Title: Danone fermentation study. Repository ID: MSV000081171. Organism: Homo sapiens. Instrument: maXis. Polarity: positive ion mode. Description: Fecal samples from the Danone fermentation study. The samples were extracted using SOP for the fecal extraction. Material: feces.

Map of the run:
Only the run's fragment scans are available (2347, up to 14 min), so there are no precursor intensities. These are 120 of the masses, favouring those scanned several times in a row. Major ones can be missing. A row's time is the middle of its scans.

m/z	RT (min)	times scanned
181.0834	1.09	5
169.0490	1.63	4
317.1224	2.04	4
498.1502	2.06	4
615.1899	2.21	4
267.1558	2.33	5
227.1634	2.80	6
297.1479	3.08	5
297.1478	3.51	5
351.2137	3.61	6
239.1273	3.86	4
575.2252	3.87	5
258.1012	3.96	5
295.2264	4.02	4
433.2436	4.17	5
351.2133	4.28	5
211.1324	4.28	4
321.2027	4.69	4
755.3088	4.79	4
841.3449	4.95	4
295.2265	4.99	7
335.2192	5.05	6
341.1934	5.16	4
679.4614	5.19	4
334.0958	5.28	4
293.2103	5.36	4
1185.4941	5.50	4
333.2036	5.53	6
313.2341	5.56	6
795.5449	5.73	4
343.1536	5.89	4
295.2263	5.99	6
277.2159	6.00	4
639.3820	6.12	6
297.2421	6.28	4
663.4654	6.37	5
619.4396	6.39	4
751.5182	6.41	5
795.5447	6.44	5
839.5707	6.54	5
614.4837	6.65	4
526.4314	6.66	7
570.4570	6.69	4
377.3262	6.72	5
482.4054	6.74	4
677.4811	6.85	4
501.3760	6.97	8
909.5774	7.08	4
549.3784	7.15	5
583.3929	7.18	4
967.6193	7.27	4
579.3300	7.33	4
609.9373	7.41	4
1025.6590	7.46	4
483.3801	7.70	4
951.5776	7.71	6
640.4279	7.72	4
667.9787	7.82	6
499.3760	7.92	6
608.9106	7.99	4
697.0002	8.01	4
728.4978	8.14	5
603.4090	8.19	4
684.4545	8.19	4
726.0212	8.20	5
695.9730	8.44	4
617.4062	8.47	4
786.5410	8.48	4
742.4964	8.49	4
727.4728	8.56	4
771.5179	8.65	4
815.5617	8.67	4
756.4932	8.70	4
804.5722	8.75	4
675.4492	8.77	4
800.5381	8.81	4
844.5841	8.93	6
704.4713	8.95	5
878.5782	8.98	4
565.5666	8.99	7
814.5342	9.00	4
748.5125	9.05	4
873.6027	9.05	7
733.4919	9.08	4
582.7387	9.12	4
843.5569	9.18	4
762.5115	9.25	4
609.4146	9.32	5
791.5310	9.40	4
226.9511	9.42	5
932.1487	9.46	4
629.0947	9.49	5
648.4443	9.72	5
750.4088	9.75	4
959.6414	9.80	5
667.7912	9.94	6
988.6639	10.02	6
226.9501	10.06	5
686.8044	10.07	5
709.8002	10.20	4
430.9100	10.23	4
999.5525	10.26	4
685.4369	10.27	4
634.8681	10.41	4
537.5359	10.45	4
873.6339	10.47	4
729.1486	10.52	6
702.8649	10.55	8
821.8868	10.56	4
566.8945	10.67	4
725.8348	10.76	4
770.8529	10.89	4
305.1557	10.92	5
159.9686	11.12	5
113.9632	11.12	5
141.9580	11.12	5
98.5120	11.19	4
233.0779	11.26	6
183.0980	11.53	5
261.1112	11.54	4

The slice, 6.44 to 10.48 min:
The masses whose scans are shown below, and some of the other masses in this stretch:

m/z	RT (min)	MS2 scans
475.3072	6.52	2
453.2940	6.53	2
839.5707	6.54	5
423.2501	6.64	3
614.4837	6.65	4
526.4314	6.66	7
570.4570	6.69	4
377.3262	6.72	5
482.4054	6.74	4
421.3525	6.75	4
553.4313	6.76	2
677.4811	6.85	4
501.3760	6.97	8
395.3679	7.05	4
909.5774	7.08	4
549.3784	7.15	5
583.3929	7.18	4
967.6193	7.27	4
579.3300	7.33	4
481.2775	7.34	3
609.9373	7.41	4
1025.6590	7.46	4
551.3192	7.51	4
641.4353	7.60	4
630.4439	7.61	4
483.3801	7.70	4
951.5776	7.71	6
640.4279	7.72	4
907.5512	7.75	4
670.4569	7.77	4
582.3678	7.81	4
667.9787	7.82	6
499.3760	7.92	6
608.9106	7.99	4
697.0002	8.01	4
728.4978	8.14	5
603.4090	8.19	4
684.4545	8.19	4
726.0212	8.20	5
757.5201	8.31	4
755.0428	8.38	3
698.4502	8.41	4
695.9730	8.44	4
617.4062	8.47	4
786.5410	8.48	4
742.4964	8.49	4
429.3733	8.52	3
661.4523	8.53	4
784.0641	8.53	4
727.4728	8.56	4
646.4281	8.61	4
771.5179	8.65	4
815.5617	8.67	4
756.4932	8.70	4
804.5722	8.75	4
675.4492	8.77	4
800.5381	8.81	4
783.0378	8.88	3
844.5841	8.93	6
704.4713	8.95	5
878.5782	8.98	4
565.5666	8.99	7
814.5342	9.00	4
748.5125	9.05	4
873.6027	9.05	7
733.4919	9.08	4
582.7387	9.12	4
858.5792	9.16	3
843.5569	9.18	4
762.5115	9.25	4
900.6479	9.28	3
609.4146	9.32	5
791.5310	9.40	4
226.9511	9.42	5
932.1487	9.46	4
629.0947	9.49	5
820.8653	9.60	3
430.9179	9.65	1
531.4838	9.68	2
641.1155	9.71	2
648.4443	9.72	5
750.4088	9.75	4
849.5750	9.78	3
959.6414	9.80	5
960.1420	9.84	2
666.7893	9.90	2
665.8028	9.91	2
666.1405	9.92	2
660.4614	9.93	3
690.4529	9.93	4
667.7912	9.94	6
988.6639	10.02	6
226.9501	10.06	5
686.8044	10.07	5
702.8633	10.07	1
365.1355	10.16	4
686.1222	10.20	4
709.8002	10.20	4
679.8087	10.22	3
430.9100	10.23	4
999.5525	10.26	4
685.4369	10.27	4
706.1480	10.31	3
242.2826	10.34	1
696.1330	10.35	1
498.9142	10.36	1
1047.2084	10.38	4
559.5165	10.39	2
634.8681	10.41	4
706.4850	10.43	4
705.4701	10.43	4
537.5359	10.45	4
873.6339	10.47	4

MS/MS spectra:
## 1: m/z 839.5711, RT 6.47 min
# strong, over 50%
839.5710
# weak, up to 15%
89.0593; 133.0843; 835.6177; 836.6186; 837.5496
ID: Best ion formula, uncertain: C41H84NaO15+. Another ion of the same compound would help confirm this.

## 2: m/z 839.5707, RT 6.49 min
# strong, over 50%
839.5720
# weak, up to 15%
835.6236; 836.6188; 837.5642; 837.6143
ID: Best ion formula, uncertain: C41H84NaO15+. Another ion of the same compound would help confirm this.

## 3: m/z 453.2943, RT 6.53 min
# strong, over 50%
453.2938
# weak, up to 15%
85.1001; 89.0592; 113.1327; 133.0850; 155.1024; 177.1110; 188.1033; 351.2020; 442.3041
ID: By mass alone: 113.1327 C8H17+, 89.0592 C4H9O2+, 85.1001 C6H13+. Possible markers: 89.0592 (polyethylene glycol unit).

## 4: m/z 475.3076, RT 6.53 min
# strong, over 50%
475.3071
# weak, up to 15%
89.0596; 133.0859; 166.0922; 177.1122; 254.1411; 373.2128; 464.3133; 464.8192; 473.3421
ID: By mass alone: 133.0859 C6H13O3+, 89.0596 C4H9O2+. Possible markers: 133.0859 (polyethylene glycol unit), 89.0596 (polyethylene glycol unit).

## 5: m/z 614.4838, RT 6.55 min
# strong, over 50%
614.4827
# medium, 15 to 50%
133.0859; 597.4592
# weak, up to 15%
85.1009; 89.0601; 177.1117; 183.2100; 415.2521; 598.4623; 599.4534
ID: Ion formula C31H68NO10+; adduct and structure open. Class: Organooxygen compounds.
Fragment ions:
- 85.1009 C6H13+
- 89.0601 C4H9O2+
- 133.0859 C6H13O3+
- 177.1117 C8H17O4+
- 183.2100 C13H27+
- 415.2521 C18H39O10+
- 614.4827 C31H68NO10+ precursor

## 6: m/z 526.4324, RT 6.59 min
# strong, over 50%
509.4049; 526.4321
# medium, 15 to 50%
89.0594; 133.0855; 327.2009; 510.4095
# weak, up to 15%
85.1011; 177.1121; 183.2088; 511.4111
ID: Likely formula C27H56O8 ([M+NH4]+, ion C27H60NO8+). Class: Organooxygen compounds.
Possible structures for C27H56O8 [M+NH4]+ (probability):
- CCCCCCCCCCCCCOCCOCCOCCOCCOCCOCCOCCO: 0.23
- CC(C)CCCCCCCCCCOCCOCCOCCOCCOCCOCCOCCO: 0.16
- not listed: 0.61
Fragment ions:
- 85.1011 C6H13+
- 327.2009 C14H31O8+
- 509.4049 C27H57O8+ (loss of NH3)
- 526.4321 C27H60NO8+ precursor

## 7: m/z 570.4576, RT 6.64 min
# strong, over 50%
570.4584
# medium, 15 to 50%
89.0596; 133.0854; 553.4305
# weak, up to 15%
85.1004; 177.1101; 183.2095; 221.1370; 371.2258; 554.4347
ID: Likely formula C29H60O9 ([M+NH4]+, ion C29H64NO9+). Class: Organooxygen compounds.
Possible structures for C29H60O9 [M+NH4]+ (probability):
- CCCCCCCCCCCCCOCCOCCOCCOCCOCCOCCOCCOCCO: 0.33
- CC(C)CCCCCCCCCCOCCOCCOCCOCCOCCOCCOCCOCCO: 0.07
- not listed: 0.60
Fragment ions:
- 85.1004 C6H13+
- 89.0596 C4H9O2+
- 133.0854 C6H13O3+
- 183.2095 C13H27+
- 221.1370 C10H21O5+
- 371.2258 C16H35O9+
- 553.4305 C29H61O9+ (loss of NH3)
- 570.4584 C29H64NO9+ precursor

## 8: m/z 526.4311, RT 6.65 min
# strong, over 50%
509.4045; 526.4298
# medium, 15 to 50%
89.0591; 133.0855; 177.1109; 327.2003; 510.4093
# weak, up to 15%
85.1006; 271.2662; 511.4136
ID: Likely formula C27H56O8 ([M+NH4]+, ion C27H60NO8+). Class: Organooxygen compounds.
Possible structures for C27H56O8 [M+NH4]+ (probability):
- CCCCCCCCCCCCCOCCOCCOCCOCCOCCOCCOCCO: 0.23
- CC(C)CCCCCCCCCCOCCOCCOCCOCCOCCOCCOCCO: 0.16
- not listed: 0.61
Fragment ions:
- 85.1006 C6H13+
- 327.2003 C14H31O8+
- 509.4045 C27H57O8+ (loss of NH3)
- 526.4298 C27H60NO8+ precursor

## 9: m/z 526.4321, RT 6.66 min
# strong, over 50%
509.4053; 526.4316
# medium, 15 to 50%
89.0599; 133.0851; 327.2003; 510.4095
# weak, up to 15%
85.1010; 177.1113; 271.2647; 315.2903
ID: Likely formula C27H56O8 ([M+NH4]+, ion C27H60NO8+).
Possible structures for C27H56O8 [M+NH4]+ (probability):
- CCCCCCCCCCCCCOCCOCCOCCOCCOCCOCCOCCO: 0.23
- CC(C)CCCCCCCCCCOCCOCCOCCOCCOCCOCCOCCO: 0.16
- not listed: 0.61
Fragment ions:
- 85.1010 C6H13+
- 327.2003 C14H31O8+
- 509.4053 C27H57O8+ (loss of NH3)
- 526.4316 C27H60NO8+ precursor

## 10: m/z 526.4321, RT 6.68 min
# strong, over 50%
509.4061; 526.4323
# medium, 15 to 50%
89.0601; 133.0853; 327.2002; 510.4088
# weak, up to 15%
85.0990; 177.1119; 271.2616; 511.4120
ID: Likely formula C27H56O8 ([M+NH4]+, ion C27H60NO8+). Class: Organooxygen compounds.
Possible structures for C27H56O8 [M+NH4]+ (probability):
- CCCCCCCCCCCCCOCCOCCOCCOCCOCCOCCOCCO: 0.23
- CC(C)CCCCCCCCCCOCCOCCOCCOCCOCCOCCOCCO: 0.16
- not listed: 0.61
Fragment ions:
- 271.2616 C17H35O2+
- 327.2002 C14H31O8+
- 509.4061 C27H57O8+ (loss of NH3)
- 526.4323 C27H60NO8+ precursor

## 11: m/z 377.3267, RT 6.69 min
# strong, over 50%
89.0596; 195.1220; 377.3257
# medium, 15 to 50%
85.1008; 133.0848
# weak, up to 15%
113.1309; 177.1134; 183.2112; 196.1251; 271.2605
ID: Likely formula C21H44O5 ([M+H]+, ion C21H45O5+).
Possible structures for C21H44O5 [M+H]+ (probability):
- 2-[2-[2-(2-tridecoxyethoxy)ethoxy]ethoxy]ethanol, CCCCCCCCCCCCCOCCOCCOCCOCCO: 0.43
- 2-[2-[2-[2-(11-methyldodecoxy)ethoxy]ethoxy]ethoxy]ethanol, CC(C)CCCCCCCCCCOCCOCCOCCOCCO: 0.05
- not listed: 0.52
Fragment ions:
- 85.1008 C6H13+
- 183.2112 C13H27+
- 195.1220 C8H19O5+
- 377.3257 C21H45O5+ precursor

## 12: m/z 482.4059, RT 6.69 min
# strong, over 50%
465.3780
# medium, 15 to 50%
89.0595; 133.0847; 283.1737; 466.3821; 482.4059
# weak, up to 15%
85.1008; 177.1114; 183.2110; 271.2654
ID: Likely formula C25H52O7 ([M+NH4]+, ion C25H56NO7+). Class: Organooxygen compounds.
Possible structures for C25H52O7 [M+NH4]+ (probability):
- CCCCCCCCCCCCCOCCOCCOCCOCCOCCOCCO: 0.33
- CC(C)CCCCCCCCCCOCCOCCOCCOCCOCCOCCO: 0.15
- not listed: 0.52
Fragment ions:
- 85.1008 C6H13+
- 183.2110 C13H27+
- 283.1737 C12H27O7+
- 465.3780 C25H53O7+ (loss of NH3)
- 482.4059 C25H56NO7+ precursor

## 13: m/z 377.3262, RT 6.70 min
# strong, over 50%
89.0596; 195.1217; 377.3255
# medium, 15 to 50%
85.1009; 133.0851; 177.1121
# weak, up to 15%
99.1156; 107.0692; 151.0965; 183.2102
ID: Likely formula C21H44O5 ([M+H]+, ion C21H45O5+).
Possible structures for C21H44O5 [M+H]+ (probability):
- 2-[2-[2-(2-tridecoxyethoxy)ethoxy]ethoxy]ethanol, CCCCCCCCCCCCCOCCOCCOCCOCCO: 0.43
- 2-[2-[2-[2-(11-methyldodecoxy)ethoxy]ethoxy]ethoxy]ethanol, CC(C)CCCCCCCCCCOCCOCCOCCOCCO: 0.05
- not listed: 0.52
Fragment ions:
- 85.1009 C6H13+
- 99.1156 C7H15+
- 107.0692 C4H11O3+
- 151.0965 C6H15O4+
- 183.2102 C13H27+
- 195.1217 C8H19O5+
- 377.3255 C21H45O5+ precursor

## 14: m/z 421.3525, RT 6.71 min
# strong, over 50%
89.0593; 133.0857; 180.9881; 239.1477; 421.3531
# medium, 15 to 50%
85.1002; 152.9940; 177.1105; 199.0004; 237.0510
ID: Likely formula C23H48O6 ([M+H]+, ion C23H49O6+). Class: Organooxygen compounds.
Possible structures for C23H48O6 [M+H]+ (probability):
- 2-[2-[2-[2-(2-tridecoxyethoxy)ethoxy]ethoxy]ethoxy]ethanol, CCCCCCCCCCCCCOCCOCCOCCOCCOCCO: 0.26
- not listed: 0.74
Fragment ions:
- 85.1002 C6H13+
- 239.1477 C10H23O6+
- 421.3531 C23H49O6+ precursor

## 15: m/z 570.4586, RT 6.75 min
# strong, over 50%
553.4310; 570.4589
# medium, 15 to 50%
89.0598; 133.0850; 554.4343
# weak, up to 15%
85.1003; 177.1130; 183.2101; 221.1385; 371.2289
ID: Likely formula C29H60O9 ([M+NH4]+, ion C29H64NO9+). Class: Organooxygen compounds.
Possible structures for C29H60O9 [M+NH4]+ (probability):
- CCCCCCCCCCCCCOCCOCCOCCOCCOCCOCCOCCOCCO: 0.33
- CC(C)CCCCCCCCCCOCCOCCOCCOCCOCCOCCOCCOCCO: 0.07
- not listed: 0.60
Fragment ions:
- 85.1003 C6H13+
- 89.0598 C4H9O2+
- 133.0850 C6H13O3+
- 183.2101 C13H27+
- 221.1385 C10H21O5+
- 553.4310 C29H61O9+ (loss of NH3)
- 570.4589 C29H64NO9+ precursor

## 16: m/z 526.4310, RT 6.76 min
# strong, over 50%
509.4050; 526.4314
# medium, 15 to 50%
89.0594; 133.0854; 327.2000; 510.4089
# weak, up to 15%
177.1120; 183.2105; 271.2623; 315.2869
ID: Likely formula C27H56O8 ([M+NH4]+, ion C27H60NO8+).
Possible structures for C27H56O8 [M+NH4]+ (probability):
- CCCCCCCCCCCCCOCCOCCOCCOCCOCCOCCOCCO: 0.23
- CC(C)CCCCCCCCCCOCCOCCOCCOCCOCCOCCOCCO: 0.16
- not listed: 0.61
Fragment ions:
- 183.2105 C13H27+
- 271.2623 C17H35O2+
- 327.2000 C14H31O8+
- 509.4050 C27H57O8+ (loss of NH3)
- 526.4314 C27H60NO8+ precursor

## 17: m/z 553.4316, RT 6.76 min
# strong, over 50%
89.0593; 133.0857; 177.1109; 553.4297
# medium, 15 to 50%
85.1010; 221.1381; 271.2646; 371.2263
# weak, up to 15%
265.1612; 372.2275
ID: Comes out with scan 7, and the two masses fit one molecule, C29H60O9, as [M+NH4]+ there and [M+H]+ here. That would make the ion C29H61O9+.
Possible structures for C29H60O9 [M+H]+ (probability):
- CCCCCCCCCCCCCOCCOCCOCCOCCOCCOCCOCCOCCO: 0.36
- CC(C)CCCCCCCCCCOCCOCCOCCOCCOCCOCCOCCOCCO: 0.05
- not listed: 0.59
Fragment ions:
- 85.1010 C6H13+
- 89.0593 C4H9O2+
- 133.0857 C6H13O3+
- 177.1109 C8H17O4+
- 221.1381 C10H21O5+
- 371.2263 C16H35O9+
- 553.4297 C29H61O9+ precursor

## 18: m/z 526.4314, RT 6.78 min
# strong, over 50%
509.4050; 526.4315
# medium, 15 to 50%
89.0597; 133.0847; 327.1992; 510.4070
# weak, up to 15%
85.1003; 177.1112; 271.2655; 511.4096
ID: Likely formula C27H56O8 ([M+NH4]+, ion C27H60NO8+). Class: Organooxygen compounds.
Possible structures for C27H56O8 [M+NH4]+ (probability):
- CCCCCCCCCCCCCOCCOCCOCCOCCOCCOCCOCCO: 0.23
- CC(C)CCCCCCCCCCOCCOCCOCCOCCOCCOCCOCCO: 0.16
- not listed: 0.61
Fragment ions:
- 85.1003 C6H13+
- 327.1992 C14H31O8+
- 509.4050 C27H57O8+ (loss of NH3)
- 526.4315 C27H60NO8+ precursor

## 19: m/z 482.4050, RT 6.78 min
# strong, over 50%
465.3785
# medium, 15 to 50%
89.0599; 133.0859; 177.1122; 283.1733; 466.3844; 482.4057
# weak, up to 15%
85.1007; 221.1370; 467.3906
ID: Likely formula C25H52O7 ([M+NH4]+, ion C25H56NO7+).
Possible structures for C25H52O7 [M+NH4]+ (probability):
- CCCCCCCCCCCCCOCCOCCOCCOCCOCCOCCO: 0.33
- CC(C)CCCCCCCCCCOCCOCCOCCOCCOCCOCCO: 0.15
- not listed: 0.52
Fragment ions:
- 85.1007 C6H13+
- 283.1733 C12H27O7+
- 465.3785 C25H53O7+ (loss of NH3)
- 482.4057 C25H56NO7+ precursor

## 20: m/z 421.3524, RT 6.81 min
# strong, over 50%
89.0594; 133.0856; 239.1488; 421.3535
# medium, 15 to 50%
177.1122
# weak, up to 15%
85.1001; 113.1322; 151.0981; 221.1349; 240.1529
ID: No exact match. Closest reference: Laureth-5, CCCCCCCCCCCCOCCOCCOCCOCCOCCO ([M+H]+ 407.3367), shifted by +14.0157 (+CH2). Ion C23H49O6+, neutral C23H48O6. Suggests one more CH2 (methylated form or homolog). The formula is firmer than the structure.
Fragment ions:
- 85.1001 C6H13+
- 113.1322 C8H17+
- 239.1488 C10H23O6+
- 421.3535 C23H49O6+ precursor

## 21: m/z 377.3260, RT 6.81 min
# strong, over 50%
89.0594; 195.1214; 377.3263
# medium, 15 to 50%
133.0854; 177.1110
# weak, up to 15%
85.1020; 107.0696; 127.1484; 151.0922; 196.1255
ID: Likely formula C21H44O5 ([M+H]+, ion C21H45O5+). Class: Organooxygen compounds.
Possible structures for C21H44O5 [M+H]+ (probability):
- 2-[2-[2-(2-tridecoxyethoxy)ethoxy]ethoxy]ethanol, CCCCCCCCCCCCCOCCOCCOCCOCCO: 0.43
- 2-[2-[2-[2-(11-methyldodecoxy)ethoxy]ethoxy]ethoxy]ethanol, CC(C)CCCCCCCCCCOCCOCCOCCOCCO: 0.05
- not listed: 0.52
Fragment ions:
- 107.0696 C4H11O3+
- 127.1484 C9H19+
- 195.1214 C8H19O5+
- 377.3263 C21H45O5+ precursor

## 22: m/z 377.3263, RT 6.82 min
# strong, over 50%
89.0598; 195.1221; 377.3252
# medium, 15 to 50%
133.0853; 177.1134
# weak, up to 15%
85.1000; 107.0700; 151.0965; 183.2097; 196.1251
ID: Likely formula C21H44O5 ([M+H]+, ion C21H45O5+).
Possible structures for C21H44O5 [M+H]+ (probability):
- 2-[2-[2-(2-tridecoxyethoxy)ethoxy]ethoxy]ethanol, CCCCCCCCCCCCCOCCOCCOCCOCCO: 0.43
- 2-[2-[2-[2-(11-methyldodecoxy)ethoxy]ethoxy]ethoxy]ethanol, CC(C)CCCCCCCCCCOCCOCCOCCOCCO: 0.05
- not listed: 0.52
Fragment ions:
- 85.1000 C6H13+
- 107.0700 C4H11O3+
- 151.0965 C6H15O4+
- 183.2097 C13H27+
- 195.1221 C8H19O5+
- 377.3252 C21H45O5+ precursor

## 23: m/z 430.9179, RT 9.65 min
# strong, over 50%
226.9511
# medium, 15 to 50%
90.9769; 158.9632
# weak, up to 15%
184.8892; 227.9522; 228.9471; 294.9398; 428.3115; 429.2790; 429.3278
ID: Reads as salt cluster ion.

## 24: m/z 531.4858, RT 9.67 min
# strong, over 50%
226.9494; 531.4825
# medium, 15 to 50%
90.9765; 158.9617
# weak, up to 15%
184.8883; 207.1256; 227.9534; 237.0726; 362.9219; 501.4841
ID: Ion formula C32H64N2NaO2+; adduct and structure open. Another ion of the same compound would help confirm this.

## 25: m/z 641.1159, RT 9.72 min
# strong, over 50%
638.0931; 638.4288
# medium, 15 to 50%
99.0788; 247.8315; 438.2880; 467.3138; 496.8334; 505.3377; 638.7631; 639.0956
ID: Best ion formula, uncertain: C30H25O16+. This scan alone may not settle the call. Some main peaks are unassigned, so the spectrum may be mixed.

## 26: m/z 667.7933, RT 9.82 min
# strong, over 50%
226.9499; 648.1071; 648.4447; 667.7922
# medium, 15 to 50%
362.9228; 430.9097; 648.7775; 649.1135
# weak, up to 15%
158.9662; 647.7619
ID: Reads as inorganic or metal-containing ion. This scan alone may not settle the call.

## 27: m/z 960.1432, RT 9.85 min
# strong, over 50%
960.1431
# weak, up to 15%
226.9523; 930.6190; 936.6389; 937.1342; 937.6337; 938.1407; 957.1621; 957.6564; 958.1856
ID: No confident match or formula.

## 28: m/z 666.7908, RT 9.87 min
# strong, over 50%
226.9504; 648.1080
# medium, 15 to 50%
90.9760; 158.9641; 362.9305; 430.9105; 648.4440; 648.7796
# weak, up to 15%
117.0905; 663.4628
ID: Reads as inorganic or metal-containing ion. This scan alone may not settle the call.

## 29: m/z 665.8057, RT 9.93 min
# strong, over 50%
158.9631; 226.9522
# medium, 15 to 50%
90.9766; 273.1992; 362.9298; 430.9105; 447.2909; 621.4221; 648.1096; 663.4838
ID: Reads as inorganic or metal-containing ion. This scan alone may not settle the call.

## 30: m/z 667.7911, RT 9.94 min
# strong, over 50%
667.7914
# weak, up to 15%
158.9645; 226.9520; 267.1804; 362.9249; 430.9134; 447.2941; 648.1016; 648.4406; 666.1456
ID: Reads as inorganic or metal-containing ion.

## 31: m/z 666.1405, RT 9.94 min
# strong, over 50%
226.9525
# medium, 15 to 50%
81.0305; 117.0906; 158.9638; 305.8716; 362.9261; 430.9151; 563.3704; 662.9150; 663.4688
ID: Reads as inorganic or metal-containing ion. This scan alone may not settle the call.

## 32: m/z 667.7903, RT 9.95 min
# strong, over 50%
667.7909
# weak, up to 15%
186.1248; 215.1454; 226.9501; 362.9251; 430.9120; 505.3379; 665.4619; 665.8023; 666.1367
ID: Reads as inorganic or metal-containing ion. This scan alone may not settle the call.

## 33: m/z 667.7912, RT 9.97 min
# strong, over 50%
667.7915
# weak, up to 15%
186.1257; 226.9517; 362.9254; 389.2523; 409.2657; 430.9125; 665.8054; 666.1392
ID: Reads as inorganic or metal-containing ion.

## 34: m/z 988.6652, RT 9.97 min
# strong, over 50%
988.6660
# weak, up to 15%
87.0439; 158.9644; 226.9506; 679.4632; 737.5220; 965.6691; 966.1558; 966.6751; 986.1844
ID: By mass alone: 87.0439 C4H7O2+.

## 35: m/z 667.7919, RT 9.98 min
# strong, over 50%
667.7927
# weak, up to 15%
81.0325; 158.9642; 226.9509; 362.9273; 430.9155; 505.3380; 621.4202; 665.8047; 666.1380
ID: Reads as inorganic or metal-containing ion. This scan alone may not settle the call.

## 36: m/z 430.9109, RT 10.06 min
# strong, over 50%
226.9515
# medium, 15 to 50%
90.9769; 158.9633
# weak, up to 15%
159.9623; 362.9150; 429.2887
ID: Reads as salt cluster ion.

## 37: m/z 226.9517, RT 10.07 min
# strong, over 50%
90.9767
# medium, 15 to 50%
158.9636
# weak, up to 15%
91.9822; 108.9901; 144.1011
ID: Reads as salt cluster ion.

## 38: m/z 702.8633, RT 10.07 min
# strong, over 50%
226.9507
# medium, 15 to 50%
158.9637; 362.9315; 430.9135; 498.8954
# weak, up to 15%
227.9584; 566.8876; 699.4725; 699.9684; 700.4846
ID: Reads as salt cluster ion. This scan alone may not settle the call.

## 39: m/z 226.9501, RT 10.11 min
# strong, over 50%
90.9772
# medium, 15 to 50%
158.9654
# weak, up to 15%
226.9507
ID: Reads as salt cluster ion.

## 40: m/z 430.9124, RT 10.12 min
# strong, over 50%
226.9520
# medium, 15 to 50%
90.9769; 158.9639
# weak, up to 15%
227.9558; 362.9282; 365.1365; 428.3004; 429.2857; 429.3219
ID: Reads as salt cluster ion.

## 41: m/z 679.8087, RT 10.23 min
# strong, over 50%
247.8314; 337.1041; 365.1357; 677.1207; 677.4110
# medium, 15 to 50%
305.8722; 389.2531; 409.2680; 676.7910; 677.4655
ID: Not annotated.

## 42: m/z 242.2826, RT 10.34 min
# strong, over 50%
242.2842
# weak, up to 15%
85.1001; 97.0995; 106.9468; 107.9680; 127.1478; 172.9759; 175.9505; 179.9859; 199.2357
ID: Best ion formula, uncertain: C16H36N+. This scan alone may not settle the call.

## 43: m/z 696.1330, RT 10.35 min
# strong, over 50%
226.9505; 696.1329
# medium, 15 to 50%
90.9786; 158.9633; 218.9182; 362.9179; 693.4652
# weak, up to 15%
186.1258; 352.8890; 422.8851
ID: Reads as inorganic or metal-containing ion.

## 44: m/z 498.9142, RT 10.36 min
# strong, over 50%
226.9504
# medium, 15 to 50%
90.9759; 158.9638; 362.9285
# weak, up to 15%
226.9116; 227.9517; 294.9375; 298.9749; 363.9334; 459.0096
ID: Reads as inorganic or metal-containing ion.

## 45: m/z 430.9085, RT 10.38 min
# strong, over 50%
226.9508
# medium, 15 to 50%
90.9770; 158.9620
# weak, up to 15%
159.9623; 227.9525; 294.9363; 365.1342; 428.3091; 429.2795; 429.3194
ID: Reads as inorganic or metal-containing ion.

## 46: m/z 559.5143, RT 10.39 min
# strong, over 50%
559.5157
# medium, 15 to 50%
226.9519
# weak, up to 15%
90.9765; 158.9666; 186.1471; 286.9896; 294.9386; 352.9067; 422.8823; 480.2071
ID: Reads as inorganic or metal-containing ion.

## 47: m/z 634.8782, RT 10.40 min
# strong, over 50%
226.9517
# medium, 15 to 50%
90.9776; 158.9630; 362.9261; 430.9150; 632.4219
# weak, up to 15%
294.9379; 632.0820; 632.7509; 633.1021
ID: Reads as salt cluster ion.

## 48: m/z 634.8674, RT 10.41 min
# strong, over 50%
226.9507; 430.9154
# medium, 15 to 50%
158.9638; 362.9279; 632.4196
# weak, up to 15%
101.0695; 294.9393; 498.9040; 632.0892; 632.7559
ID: Reads as inorganic or metal-containing ion.

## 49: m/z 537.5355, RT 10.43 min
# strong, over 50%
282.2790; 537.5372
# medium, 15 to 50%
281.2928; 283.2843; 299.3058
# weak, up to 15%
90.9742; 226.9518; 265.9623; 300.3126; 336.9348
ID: Tentatively N-[2-(hexadecanoylamino)ethyl]hexadecanamide, CCCCCCCCCCCCCCCC(=O)NCCNC(=O)CCCCCCCCCCCCCCC or a related isomer (C34H68N2O2, [M+H]+). This scan alone may not settle the call.
Fragment ions:
- 281.2928 C18H37N2+
- 282.2790 C18H36NO+
- 299.3058 C18H39N2O+
- 537.5372 C34H69N2O2+ precursor

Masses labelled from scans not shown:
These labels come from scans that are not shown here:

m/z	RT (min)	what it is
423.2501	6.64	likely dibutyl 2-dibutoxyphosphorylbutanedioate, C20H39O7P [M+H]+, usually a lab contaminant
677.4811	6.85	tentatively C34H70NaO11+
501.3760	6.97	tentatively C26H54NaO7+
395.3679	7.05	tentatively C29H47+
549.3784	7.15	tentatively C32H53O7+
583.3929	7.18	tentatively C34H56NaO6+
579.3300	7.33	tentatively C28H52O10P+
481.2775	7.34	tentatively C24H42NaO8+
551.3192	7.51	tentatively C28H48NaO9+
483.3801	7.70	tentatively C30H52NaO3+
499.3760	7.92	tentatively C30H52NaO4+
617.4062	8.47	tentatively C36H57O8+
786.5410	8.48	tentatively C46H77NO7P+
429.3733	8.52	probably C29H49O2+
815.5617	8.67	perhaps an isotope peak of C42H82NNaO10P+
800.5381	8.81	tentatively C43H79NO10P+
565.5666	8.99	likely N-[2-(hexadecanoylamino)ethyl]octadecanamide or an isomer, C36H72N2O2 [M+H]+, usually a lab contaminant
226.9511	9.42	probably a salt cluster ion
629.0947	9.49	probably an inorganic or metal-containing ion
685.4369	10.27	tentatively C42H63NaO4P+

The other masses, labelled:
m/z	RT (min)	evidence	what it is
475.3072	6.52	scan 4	not assigned
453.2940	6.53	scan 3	not assigned
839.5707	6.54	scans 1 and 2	tentatively C41H84NaO15+, in a PEG-type series, so probably a contaminant
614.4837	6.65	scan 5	C31H68NO10+, in a PEG-type series, so probably a contaminant
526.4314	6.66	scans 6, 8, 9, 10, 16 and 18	probably C27H56O8 [M+NH4]+, in a PEG-type series, so probably a contaminant
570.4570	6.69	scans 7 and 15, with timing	probably [M+NH4]+ of the molecule that gives 553.4313 (C29H60O9)
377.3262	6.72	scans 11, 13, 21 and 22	probably C21H44O5 [M+H]+
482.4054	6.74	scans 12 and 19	probably C25H52O7 [M+NH4]+, in a PEG-type series, so probably a contaminant
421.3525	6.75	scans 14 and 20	probably C23H48O6 [M+H]+
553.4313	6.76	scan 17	probably C29H60O9 [M+H]+
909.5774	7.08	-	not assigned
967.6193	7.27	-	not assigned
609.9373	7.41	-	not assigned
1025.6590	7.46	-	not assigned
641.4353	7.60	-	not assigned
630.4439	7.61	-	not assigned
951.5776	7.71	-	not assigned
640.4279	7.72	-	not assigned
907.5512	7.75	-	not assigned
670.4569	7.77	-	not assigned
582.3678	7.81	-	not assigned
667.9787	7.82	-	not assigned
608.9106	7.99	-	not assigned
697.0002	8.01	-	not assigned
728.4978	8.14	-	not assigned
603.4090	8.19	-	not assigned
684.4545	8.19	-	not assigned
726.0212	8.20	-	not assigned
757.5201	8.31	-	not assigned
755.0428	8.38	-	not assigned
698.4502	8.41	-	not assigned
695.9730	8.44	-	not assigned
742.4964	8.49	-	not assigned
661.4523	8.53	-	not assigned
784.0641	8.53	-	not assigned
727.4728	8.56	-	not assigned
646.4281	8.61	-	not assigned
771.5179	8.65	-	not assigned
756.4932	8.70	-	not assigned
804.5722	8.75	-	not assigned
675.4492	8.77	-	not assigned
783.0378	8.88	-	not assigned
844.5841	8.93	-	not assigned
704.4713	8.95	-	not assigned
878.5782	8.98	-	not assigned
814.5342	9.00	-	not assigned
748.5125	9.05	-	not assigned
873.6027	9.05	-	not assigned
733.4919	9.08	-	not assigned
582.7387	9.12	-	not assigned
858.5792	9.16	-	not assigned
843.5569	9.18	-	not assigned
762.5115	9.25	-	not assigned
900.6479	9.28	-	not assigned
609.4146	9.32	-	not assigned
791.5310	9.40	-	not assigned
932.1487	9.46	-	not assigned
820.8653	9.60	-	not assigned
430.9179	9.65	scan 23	probably a salt cluster ion
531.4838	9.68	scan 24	probably C32H64N2NaO2+
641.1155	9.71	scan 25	tentatively C30H25O16+ (the spectrum may be mixed)
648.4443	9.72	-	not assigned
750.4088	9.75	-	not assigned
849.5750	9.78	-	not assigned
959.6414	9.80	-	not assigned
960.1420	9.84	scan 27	not assigned
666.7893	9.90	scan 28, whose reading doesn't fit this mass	not assigned
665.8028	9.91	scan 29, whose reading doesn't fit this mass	not assigned
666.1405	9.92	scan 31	probably an inorganic or metal-containing ion
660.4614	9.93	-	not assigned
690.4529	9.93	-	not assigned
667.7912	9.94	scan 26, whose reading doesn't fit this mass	not assigned
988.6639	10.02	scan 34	not assigned
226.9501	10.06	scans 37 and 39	probably a salt cluster ion
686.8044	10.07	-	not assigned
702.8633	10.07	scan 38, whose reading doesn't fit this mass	not assigned
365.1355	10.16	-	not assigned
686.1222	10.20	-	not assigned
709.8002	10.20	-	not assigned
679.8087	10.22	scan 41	not assigned
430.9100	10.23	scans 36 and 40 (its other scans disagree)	probably a salt cluster ion
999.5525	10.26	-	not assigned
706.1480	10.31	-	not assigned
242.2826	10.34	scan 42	tentatively C16H36N+
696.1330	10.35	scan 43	probably an inorganic or metal-containing ion
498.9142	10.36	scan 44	probably an inorganic or metal-containing ion
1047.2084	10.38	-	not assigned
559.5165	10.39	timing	probably [M+Na]+ of the molecule that gives 537.5359 (tentatively N-[2-(hexadecanoylamino)ethyl]hexadecanamide or an isomer), usually a lab contaminant
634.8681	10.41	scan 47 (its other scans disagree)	probably a salt cluster ion
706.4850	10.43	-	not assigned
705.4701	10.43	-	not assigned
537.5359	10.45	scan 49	tentatively N-[2-(hexadecanoylamino)ethyl]hexadecanamide or an isomer, C34H68N2O2 [M+H]+, usually a lab contaminant
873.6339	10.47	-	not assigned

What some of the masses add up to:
- At 6.76 min, 2 masses probably come from one molecule, C29H60O9: 553.4313 [M+H]+ and 570.4570 [M+NH4]+.
- At 10.45 min, 2 masses probably come from one molecule, tentatively N-[2-(hexadecanoylamino)ethyl]hexadecanamide or an isomer (C34H68N2O2), usually a lab contaminant: 537.5359 [M+H]+ and 559.5165 [M+Na]+.